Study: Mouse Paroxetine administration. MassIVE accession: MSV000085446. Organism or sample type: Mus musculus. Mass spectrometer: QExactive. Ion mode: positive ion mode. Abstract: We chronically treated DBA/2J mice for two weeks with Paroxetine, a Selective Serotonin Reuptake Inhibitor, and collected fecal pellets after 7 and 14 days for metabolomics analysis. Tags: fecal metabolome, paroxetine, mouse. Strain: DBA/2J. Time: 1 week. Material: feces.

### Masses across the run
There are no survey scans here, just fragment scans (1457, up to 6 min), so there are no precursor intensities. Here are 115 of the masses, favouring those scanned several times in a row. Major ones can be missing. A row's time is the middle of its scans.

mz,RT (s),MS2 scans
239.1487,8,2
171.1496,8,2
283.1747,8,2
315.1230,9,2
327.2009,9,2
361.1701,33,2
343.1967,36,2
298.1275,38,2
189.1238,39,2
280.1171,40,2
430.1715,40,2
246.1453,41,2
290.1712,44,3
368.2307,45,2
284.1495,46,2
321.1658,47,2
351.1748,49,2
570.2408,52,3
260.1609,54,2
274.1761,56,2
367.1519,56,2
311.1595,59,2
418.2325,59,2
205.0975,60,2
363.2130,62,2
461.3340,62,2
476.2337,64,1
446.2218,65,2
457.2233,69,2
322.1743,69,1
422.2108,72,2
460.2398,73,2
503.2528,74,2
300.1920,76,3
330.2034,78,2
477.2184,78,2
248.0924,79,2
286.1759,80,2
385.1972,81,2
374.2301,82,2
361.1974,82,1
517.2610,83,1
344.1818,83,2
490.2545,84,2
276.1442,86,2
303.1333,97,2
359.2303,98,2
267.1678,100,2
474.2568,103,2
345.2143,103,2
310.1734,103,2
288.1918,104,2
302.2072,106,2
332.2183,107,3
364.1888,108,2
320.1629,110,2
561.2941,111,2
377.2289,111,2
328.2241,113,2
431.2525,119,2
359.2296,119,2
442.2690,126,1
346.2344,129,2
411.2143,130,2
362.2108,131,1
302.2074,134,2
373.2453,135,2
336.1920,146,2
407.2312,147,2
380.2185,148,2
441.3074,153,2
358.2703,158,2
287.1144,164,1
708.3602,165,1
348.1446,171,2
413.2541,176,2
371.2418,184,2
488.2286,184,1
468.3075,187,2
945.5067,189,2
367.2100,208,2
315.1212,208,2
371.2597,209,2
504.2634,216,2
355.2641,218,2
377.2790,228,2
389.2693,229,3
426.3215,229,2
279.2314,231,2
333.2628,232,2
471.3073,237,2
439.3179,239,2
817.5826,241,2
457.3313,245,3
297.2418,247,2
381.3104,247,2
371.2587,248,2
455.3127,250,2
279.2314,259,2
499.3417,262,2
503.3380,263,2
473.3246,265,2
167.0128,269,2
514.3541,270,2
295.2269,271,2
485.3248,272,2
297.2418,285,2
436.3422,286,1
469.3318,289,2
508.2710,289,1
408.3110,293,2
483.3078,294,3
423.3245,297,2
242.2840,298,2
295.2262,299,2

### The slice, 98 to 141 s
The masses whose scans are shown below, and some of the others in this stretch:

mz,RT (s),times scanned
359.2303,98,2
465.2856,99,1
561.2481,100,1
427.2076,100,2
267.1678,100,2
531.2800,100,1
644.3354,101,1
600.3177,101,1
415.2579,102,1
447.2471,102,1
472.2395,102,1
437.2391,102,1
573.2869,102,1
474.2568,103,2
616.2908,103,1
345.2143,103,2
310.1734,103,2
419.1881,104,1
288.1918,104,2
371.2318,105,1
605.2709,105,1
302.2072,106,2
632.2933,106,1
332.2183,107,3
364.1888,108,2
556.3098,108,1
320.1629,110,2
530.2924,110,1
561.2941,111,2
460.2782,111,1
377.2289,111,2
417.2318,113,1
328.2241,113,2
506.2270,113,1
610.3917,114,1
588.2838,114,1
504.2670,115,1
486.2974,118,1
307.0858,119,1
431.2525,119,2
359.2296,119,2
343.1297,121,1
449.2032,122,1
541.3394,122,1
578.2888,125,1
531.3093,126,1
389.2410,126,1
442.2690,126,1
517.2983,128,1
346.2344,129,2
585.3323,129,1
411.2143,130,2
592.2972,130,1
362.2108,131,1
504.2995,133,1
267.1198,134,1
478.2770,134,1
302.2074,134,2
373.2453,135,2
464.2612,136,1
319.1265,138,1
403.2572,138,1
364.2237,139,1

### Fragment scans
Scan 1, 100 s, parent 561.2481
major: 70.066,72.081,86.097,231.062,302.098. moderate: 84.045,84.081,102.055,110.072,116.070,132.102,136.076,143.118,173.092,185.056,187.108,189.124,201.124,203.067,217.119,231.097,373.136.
C22H37N6O11+; most likely C22H36N6O11 as [M+H]+. No structure assigned. Estimated probability 0.85.
Annotated peaks:
373.136 C14H21N4O8+
302.098 C11H16N3O7+
201.124 C9H17N2O3+
189.124 C8H17N2O3+
187.108 C8H15N2O3+
173.092 C7H13N2O3+
143.118 C7H15N2O+
136.076 C8H10NO+
132.102 C6H14NO2+
116.070 C5H10NO2+
110.072 C5H8N3+
102.055 C4H8NO2+
86.097 C5H12N+
84.081 C5H10N+
84.045 C4H6NO+
72.081 C4H10N+
70.066 C4H8N+

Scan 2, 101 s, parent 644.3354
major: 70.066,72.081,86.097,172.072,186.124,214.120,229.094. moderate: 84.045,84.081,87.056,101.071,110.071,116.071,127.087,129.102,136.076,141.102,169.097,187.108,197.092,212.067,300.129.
Small ions: 136.076 C8H10NO+, 116.071 C5H10NO2+, 101.071 C4H9N2O+, 87.056 C3H7N2O+, 86.097 C5H12N+, 84.081 C5H10N+, 84.045 C4H6NO+, 72.081 C4H10N+, 70.066 C4H8N+. Possible markers: 136.076 (tyrosine immonium), 86.097 (leucine or isoleucine immonium), 84.081 (lysine or pipecolate immonium).

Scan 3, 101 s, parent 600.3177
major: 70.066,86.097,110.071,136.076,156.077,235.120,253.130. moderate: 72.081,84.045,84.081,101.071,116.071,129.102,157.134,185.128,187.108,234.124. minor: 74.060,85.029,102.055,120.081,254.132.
C29H42N7O7+; most likely C29H41N7O7 as [M+H]+. No structure assigned. Estimated probability 1.00. Likely class: Polypeptides.
Annotated peaks:
235.120 C11H15N4O2+
234.124 C12H16N3O2+
187.108 C8H15N2O3+
185.128 C9H17N2O2+
157.134 C8H17N2O+
156.077 C6H10N3O2+
136.076 C8H10NO+
116.071 C5H10NO2+
110.071 C5H8N3+
102.055 C4H8NO2+
101.071 C4H9N2O+
86.097 C5H12N+
85.029 C4H5O2+
84.081 C5H10N+
84.045 C4H6NO+
74.060 C3H8NO+
72.081 C4H10N+
70.066 C4H8N+

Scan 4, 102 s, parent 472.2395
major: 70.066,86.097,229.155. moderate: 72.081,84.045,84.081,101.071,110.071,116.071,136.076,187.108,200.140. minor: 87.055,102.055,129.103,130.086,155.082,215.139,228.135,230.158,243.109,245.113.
The ion is C20H34N5O8+. A better scan would help confirm this. Estimated probability 0.91.
Annotated peaks:
245.113 C10H17N2O5+
229.155 C11H21N2O3+
228.135 C10H18N3O3+
215.139 C10H19N2O3+
200.140 C9H18N3O2+
187.108 C8H15N2O3+
155.082 C7H11N2O2+
136.076 C8H10NO+
130.086 C6H12NO2+
116.071 C5H10NO2+
110.071 C5H8N3+
102.055 C4H8NO2+
101.071 C4H9N2O+
87.055 C3H7N2O+
86.097 C5H12N+
84.081 C5H10N+
84.045 C4H6NO+
72.081 C4H10N+
70.066 C4H8N+

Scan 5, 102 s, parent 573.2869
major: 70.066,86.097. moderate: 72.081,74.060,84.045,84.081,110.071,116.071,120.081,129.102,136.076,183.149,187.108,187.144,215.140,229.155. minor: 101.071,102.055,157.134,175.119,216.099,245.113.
Tentative formulas, best first: C23H45N2O14+ 0.10. Small ions: 157.134 C8H17N2O+, 116.071 C5H10NO2+, 102.055 C4H8NO2+, 101.071 C4H9N2O+, 86.097 C5H12N+, 84.081 C5H10N+, 84.045 C4H6NO+, 74.060 C3H8NO+, 72.081 C4H10N+, 70.066 C4H8N+. Possible markers: 86.097 (leucine or isoleucine immonium), 84.081 (lysine or pipecolate immonium), 70.066 (proline immonium).

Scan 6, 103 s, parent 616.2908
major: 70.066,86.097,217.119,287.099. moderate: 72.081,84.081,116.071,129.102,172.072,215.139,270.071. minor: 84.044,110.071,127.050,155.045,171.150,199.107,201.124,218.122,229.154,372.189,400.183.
C25H42N7O11+; most likely C25H41N7O11 as [M+H]+. No structure assigned. Estimated probability 0.96. Likely class: Peptidomimetics.
Annotated peaks:
270.071 C10H12N3O6+
215.139 C10H19N2O3+
201.124 C9H17N2O3+
199.107 C9H15N2O3+
172.072 C6H10N3O3+
171.150 C9H19N2O+
155.045 C6H7N2O3+
127.050 C5H7N2O2+
116.071 C5H10NO2+
110.071 C5H8N3+
86.097 C5H12N+
84.081 C5H10N+
84.044 C4H6NO+
72.081 C4H10N+
70.066 C4H8N+

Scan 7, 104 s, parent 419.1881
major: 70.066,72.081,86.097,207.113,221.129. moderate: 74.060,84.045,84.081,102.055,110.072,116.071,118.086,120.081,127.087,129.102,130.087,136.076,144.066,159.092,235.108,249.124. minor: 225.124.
Tentative formulas, best first: C15H27N6O8+ 0.09. Small ions: 159.092 C10H11N2+, 144.066 C6H10NO3+, 118.086 C5H12NO2+, 116.071 C5H10NO2+, 102.055 C4H8NO2+, 86.097 C5H12N+, 84.081 C5H10N+, 84.045 C4H6NO+, 74.060 C3H8NO+, 72.081 C4H10N+, 70.066 C4H8N+. Possible markers: 86.097 (leucine or isoleucine immonium), 84.081 (lysine or pipecolate immonium), 70.066 (proline immonium).

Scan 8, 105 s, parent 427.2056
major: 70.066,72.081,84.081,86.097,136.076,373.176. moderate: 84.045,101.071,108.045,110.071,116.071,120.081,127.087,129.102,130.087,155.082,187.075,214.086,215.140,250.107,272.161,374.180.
Tentative formulas, best first: C20H31N2O8+ 0.25; C18H32N2NaO8+ 0.24. Precursor loses 3 H2O to 373.176. Small ions: 116.071 C5H10NO2+, 101.071 C4H9N2O+, 86.097 C5H12N+, 84.081 C5H10N+, 84.045 C4H6NO+, 72.081 C4H10N+, 70.066 C4H8N+. Possible markers: 86.097 (leucine or isoleucine immonium), 84.081 (lysine or pipecolate immonium), 84.045 (glutamate or glutamine fragment).

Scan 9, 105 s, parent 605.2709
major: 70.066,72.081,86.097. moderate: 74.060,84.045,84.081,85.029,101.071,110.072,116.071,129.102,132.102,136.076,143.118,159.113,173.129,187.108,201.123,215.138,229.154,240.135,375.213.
The ion is C29H38N6NaO7+. Another ion of the same compound would help confirm this. Estimated probability 0.93.
Annotated peaks:
215.138 C10H19N2O3+
201.123 C9H17N2O3+
187.108 C8H15N2O3+
173.129 C8H17N2O2+
159.113 C7H15N2O2+
143.118 C7H15N2O+
136.076 C8H10NO+
132.102 C6H14NO2+
116.071 C5H10NO2+
110.072 C5H8N3+
101.071 C4H9N2O+
86.097 C5H12N+
85.029 C4H5O2+
84.081 C5H10N+
84.045 C4H6NO+
74.060 C3H8NO+
72.081 C4H10N+
70.066 C4H8N+

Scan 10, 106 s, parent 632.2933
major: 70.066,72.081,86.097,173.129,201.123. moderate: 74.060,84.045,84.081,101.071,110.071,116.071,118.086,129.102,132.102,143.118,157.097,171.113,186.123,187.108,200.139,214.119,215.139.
Small ions: 118.086 C5H12NO2+, 116.071 C5H10NO2+, 101.071 C4H9N2O+, 86.097 C5H12N+, 84.081 C5H10N+, 84.045 C4H6NO+, 74.060 C3H8NO+, 72.081 C4H10N+, 70.066 C4H8N+. Possible markers: 86.097 (leucine or isoleucine immonium), 84.081 (lysine or pipecolate immonium), 70.066 (proline immonium).

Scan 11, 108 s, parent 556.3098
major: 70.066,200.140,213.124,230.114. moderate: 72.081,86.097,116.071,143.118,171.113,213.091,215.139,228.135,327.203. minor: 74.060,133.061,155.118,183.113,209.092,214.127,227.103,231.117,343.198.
C24H42N7O8+; most likely C24H41N7O8 as [M+H]+. No structure assigned. Estimated probability 0.97.
Annotated peaks:
343.198 C15H27N4O5+
228.135 C10H18N3O3+
215.139 C10H19N2O3+
213.124 C10H17N2O3+
213.091 C14H13O2+
209.092 C10H13N2O3+
200.140 C9H18N3O2+
183.113 C9H15N2O2+
171.113 C8H15N2O2+
155.118 C8H15N2O+
143.118 C7H15N2O+
133.061 C4H9N2O3+
116.071 C5H10NO2+
86.097 C5H12N+
74.060 C3H8NO+
72.081 C4H10N+
70.066 C4H8N+

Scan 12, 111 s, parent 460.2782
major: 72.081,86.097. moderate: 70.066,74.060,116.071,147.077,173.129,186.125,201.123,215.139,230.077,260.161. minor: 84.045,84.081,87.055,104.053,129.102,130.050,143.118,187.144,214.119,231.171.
C20H38N5O7+; most likely C20H37N5O7 as [M+H]+. No structure assigned. Estimated probability 0.95.
Annotated peaks:
260.161 C11H22N3O4+
231.171 C11H23N2O3+
230.077 C8H12N3O5+
215.139 C10H19N2O3+
214.119 C9H16N3O3+
201.123 C9H17N2O3+
187.144 C9H19N2O2+
173.129 C8H17N2O2+
147.077 C5H11N2O3+
143.118 C7H15N2O+
130.050 C5H8NO3+
116.071 C5H10NO2+
87.055 C3H7N2O+
86.097 C5H12N+
84.081 C5H10N+
84.045 C4H6NO+
74.060 C3H8NO+
72.081 C4H10N+
70.066 C4H8N+

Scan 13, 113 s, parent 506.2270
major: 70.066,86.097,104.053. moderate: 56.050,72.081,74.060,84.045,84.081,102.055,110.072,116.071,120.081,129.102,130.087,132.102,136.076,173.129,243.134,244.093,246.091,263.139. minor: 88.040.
C20H36N5O8S+; most likely C20H35N5O8S as [M+H]+. No structure assigned. Estimated probability 0.93.
Ranked candidates for C20H35N5O8S [M+H]+:
CCC(C)C(NC(=O)C(CCC(=O)O)NC(=O)C(CC(N)=O)NC(=O)C(N)CCSC)C(=O)O (in silico) (9%)
CSCCC(N)C(=O)NC(CC(N)=O)C(=O)NC(CCC(=O)O)C(=O)NC(CC(C)C)C(=O)O (in silico) (6%)
not listed (85%)
Annotated peaks:
263.139 C14H19N2O3+
244.093 C9H14N3O5+
243.134 C11H19N2O4+
173.129 C8H17N2O2+
136.076 C8H10NO+
132.102 C6H14NO2+
130.087 C6H12NO2+
116.071 C5H10NO2+
110.072 C5H8N3+
104.053 C4H10NS+
102.055 C4H8NO2+
88.040 C3H6NO2+
86.097 C5H12N+
84.081 C5H10N+
84.045 C4H6NO+
74.060 C3H8NO+
72.081 C4H10N+
70.066 C4H8N+
56.050 C3H6N+

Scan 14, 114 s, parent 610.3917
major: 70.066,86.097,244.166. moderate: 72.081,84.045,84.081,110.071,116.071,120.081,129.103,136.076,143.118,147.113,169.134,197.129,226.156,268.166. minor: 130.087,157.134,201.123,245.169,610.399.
Small ions: 130.087 C6H12NO2+, 116.071 C5H10NO2+, 86.097 C5H12N+, 84.081 C5H10N+, 84.045 C4H6NO+, 72.081 C4H10N+, 70.066 C4H8N+. Possible markers: 86.097 (leucine or isoleucine immonium), 84.081 (lysine or pipecolate immonium), 70.066 (proline immonium).

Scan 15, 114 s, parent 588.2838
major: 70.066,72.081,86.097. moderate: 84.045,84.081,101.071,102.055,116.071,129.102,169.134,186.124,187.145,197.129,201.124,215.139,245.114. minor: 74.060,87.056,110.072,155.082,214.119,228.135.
Small ions: 116.071 C5H10NO2+, 102.055 C4H8NO2+, 101.071 C4H9N2O+, 87.056 C3H7N2O+, 86.097 C5H12N+, 84.081 C5H10N+, 84.045 C4H6NO+, 74.060 C3H8NO+, 72.081 C4H10N+, 70.066 C4H8N+. Possible markers: 86.097 (leucine or isoleucine immonium), 84.081 (lysine or pipecolate immonium), 84.045 (glutamate or glutamine fragment).

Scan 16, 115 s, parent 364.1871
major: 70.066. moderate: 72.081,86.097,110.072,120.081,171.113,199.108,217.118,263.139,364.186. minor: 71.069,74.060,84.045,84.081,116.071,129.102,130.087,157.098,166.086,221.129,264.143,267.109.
C18H26N3O5+; most likely C18H25N3O5 as [M+H]+. No structure assigned. Estimated probability 0.95.
Ranked candidates for C18H25N3O5 [M+H]+:
Thr-Pro-Phe, CC(O)C(N)C(=O)N1CCCC1C(=O)NC(Cc1ccccc1)C(=O)O (14%)
Thr-Phe-Pro, CC(O)C(N)C(=O)NC(Cc1ccccc1)C(=O)N1CCCC1C(=O)O (6%)
Pro-Thr-Phe, CC(O)C(NC(=O)C1CCCN1)C(=O)NC(Cc1ccccc1)C(=O)O (5%)
not listed (75%)
Annotated peaks:
364.186 C18H26N3O5+ precursor
263.139 C14H19N2O3+
221.129 C12H17N2O2+
217.118 C9H17N2O4+
199.108 C9H15N2O3+
171.113 C8H15N2O2+
166.086 C9H12NO2+
157.098 C7H13N2O2+
116.071 C5H10NO2+
110.072 C5H8N3+
86.097 C5H12N+
84.081 C5H10N+
84.045 C4H6NO+
74.060 C3H8NO+
72.081 C4H10N+
70.066 C4H8N+

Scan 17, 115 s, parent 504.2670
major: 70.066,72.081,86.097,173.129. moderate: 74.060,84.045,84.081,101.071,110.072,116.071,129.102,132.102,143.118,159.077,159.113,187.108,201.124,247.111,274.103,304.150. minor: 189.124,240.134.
C21H38N5O9+; most likely C21H37N5O9 as [M+H]+. No structure assigned. Estimated probability 0.91.
Annotated peaks:
304.150 C12H22N3O6+
274.103 C10H16N3O6+
247.111 C18H15O+
240.134 C11H18N3O3+
201.124 C9H17N2O3+
189.124 C8H17N2O3+
187.108 C8H15N2O3+
173.129 C8H17N2O2+
159.113 C7H15N2O2+
159.077 C6H11N2O3+
143.118 C7H15N2O+
132.102 C6H14NO2+
116.071 C5H10NO2+
110.072 C5H8N3+
101.071 C4H9N2O+
86.097 C5H12N+
84.081 C5H10N+
84.045 C4H6NO+
74.060 C3H8NO+
72.081 C4H10N+
70.066 C4H8N+

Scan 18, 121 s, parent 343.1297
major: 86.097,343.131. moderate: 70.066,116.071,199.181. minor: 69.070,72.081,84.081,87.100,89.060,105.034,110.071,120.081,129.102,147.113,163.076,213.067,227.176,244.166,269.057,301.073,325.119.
Tentative formulas, best first: C18H19N2O5+ 0.45; C13H24N2NaO5S+ 0.14. Small ions: 116.071 C5H10NO2+, 86.097 C5H12N+, 84.081 C5H10N+, 72.081 C4H10N+, 70.066 C4H8N+. Possible markers: 86.097 (leucine or isoleucine immonium), 70.066 (proline immonium).

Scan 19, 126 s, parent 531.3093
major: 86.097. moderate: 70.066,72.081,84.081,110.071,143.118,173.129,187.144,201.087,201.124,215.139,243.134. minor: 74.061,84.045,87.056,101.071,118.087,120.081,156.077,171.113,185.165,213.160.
Best ion formula, uncertain: C26H47N2O7S+. The call may need more than this one scan. Estimated probability 0.53.
Ranked candidates for C26H43NO7S [M+NH4]+:
CC(CCC(=O)NCCS(=O)(=O)O)C1CCC2C3C(=O)C(O)C4CC(O)CCC4(C)C3CCC12C (in silico) (6%)
7-oxo-taurodeoxycholate, CC(CCC(=O)NCCS(=O)(=O)O)C1CCC2C3C(=O)CC4CC(O)CCC4(C)C3CC(O)C12C (4%)
not listed (90%)
Annotated peaks:
243.134 C11H19N2O4+
215.139 C10H19N2O3+
213.160 C11H21N2O2+
201.124 C9H17N2O3+
201.087 C8H13N2O4+
187.144 C9H19N2O2+
185.165 C10H21N2O+
173.129 C8H17N2O2+
171.113 C8H15N2O2+
143.118 C7H15N2O+
118.087 C5H12NO2+
101.071 C4H9N2O+
87.056 C3H7N2O+
86.097 C5H12N+
84.081 C5H10N+
84.045 C4H6NO+
74.061 C3H8NO+
72.081 C4H10N+
70.066 C4H8N+

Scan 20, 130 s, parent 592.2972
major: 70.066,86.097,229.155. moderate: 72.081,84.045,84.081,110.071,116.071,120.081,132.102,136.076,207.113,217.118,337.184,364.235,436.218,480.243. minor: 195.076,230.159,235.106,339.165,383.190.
Small ions: 116.071 C5H10NO2+, 86.097 C5H12N+, 84.081 C5H10N+, 84.045 C4H6NO+, 72.081 C4H10N+, 70.066 C4H8N+. Possible markers: 86.097 (leucine or isoleucine immonium), 70.066 (proline immonium).

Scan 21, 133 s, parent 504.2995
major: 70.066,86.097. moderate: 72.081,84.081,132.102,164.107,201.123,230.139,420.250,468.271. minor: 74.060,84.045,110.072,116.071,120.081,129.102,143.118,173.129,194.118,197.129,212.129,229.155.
Small ions: 116.071 C5H10NO2+, 86.097 C5H12N+, 84.081 C5H10N+, 84.045 C4H6NO+, 74.060 C3H8NO+, 72.081 C4H10N+, 70.066 C4H8N+. Possible markers: 86.097 (leucine or isoleucine immonium), 70.066 (proline immonium).

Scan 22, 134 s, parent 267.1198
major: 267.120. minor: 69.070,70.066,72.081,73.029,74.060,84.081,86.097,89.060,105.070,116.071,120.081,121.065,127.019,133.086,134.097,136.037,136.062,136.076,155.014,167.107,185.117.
Tentative formulas, best first: C9H19N2O7+ 0.09. Small ions: 134.097 C9H12N+, 116.071 C5H10NO2+, 105.070 C8H9+, 89.060 C4H9O2+, 74.060 C3H8NO+, 73.029 C3H5O2+, 72.081 C4H10N+, 70.066 C4H8N+, 69.070 C5H9+. Possible markers: 89.060 (polyethylene glycol unit), 70.066 (proline immonium).

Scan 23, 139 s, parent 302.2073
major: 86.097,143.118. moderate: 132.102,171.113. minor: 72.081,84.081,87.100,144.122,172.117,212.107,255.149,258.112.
Level 3: related to the [M+H]+ ion of ValylIsoleucine, CCC(C)C(NC(=O)C(N)C(C)C)C(=O)O, with +C3H5NO (+71.0371 Da). Likely C14H27N3O4, observed as [M+H]+. The formula is firmer than the structure.
Annotated peaks:
143.118 C7H15N2O+
132.102 C6H14NO2+
86.097 C5H12N+
84.081 C5H10N+
72.081 C4H10N+

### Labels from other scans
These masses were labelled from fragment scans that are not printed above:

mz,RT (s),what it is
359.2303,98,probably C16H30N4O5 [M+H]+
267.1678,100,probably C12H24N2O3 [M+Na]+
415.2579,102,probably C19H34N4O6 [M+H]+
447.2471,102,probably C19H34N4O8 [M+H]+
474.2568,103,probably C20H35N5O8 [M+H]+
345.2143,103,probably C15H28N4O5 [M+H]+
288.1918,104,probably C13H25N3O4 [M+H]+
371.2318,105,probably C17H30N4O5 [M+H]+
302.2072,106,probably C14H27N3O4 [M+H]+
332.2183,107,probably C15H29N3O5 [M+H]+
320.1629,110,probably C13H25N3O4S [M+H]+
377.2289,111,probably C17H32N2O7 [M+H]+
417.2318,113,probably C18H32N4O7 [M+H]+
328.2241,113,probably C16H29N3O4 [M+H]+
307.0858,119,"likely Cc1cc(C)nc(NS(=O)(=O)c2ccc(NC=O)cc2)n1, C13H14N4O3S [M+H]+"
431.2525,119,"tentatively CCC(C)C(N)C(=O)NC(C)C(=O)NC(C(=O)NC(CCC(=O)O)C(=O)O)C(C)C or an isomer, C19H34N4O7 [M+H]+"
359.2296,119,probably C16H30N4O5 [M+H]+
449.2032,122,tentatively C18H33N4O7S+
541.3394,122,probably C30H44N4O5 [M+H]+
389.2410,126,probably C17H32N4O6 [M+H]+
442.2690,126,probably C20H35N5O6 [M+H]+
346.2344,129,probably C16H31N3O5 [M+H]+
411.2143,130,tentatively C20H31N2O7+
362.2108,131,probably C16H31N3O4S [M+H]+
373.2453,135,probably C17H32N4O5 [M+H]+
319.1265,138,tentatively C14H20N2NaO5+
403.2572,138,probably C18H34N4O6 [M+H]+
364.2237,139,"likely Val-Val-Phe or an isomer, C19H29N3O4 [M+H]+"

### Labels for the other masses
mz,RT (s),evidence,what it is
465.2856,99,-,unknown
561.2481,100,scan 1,probably C22H36N6O11 [M+H]+
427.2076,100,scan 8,unknown
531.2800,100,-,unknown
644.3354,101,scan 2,unknown
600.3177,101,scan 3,probably C29H41N7O7 [M+H]+
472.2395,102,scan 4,probably C20H34N5O8+
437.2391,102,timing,probably [M+Na]+ of the molecule that gives 415.2579 (C19H34N4O6)
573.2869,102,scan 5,unknown
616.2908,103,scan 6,probably C25H41N7O11 [M+H]+
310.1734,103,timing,probably [M+Na]+ of the molecule that gives 288.1918 (C13H25N3O4)
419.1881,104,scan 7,unknown
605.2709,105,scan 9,probably C29H38N6NaO7+
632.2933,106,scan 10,unknown
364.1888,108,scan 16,probably C18H25N3O5 [M+H]+
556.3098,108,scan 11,probably C24H41N7O8 [M+H]+
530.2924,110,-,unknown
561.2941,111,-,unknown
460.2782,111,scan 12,probably C20H37N5O7 [M+H]+
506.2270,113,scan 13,probably C20H35N5O8S [M+H]+
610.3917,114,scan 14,unknown
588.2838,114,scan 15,unknown
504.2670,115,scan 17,probably C21H37N5O9 [M+H]+
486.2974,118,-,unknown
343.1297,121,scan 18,unknown
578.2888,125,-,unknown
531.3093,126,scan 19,tentatively C26H47N2O7S+
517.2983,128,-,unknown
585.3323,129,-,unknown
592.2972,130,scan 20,unknown
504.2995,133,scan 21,unknown
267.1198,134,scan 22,unknown
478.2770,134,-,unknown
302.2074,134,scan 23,probably C14H27N3O4 [M+H]+
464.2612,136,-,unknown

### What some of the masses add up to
- At 102 s, 2 masses probably come from one molecule, C19H34N4O6: 415.2579 [M+H]+ and 437.2391 [M+Na]+.
- At 104 s, 2 masses probably come from one molecule, C13H25N3O4: 288.1918 [M+H]+ and 310.1734 [M+Na]+.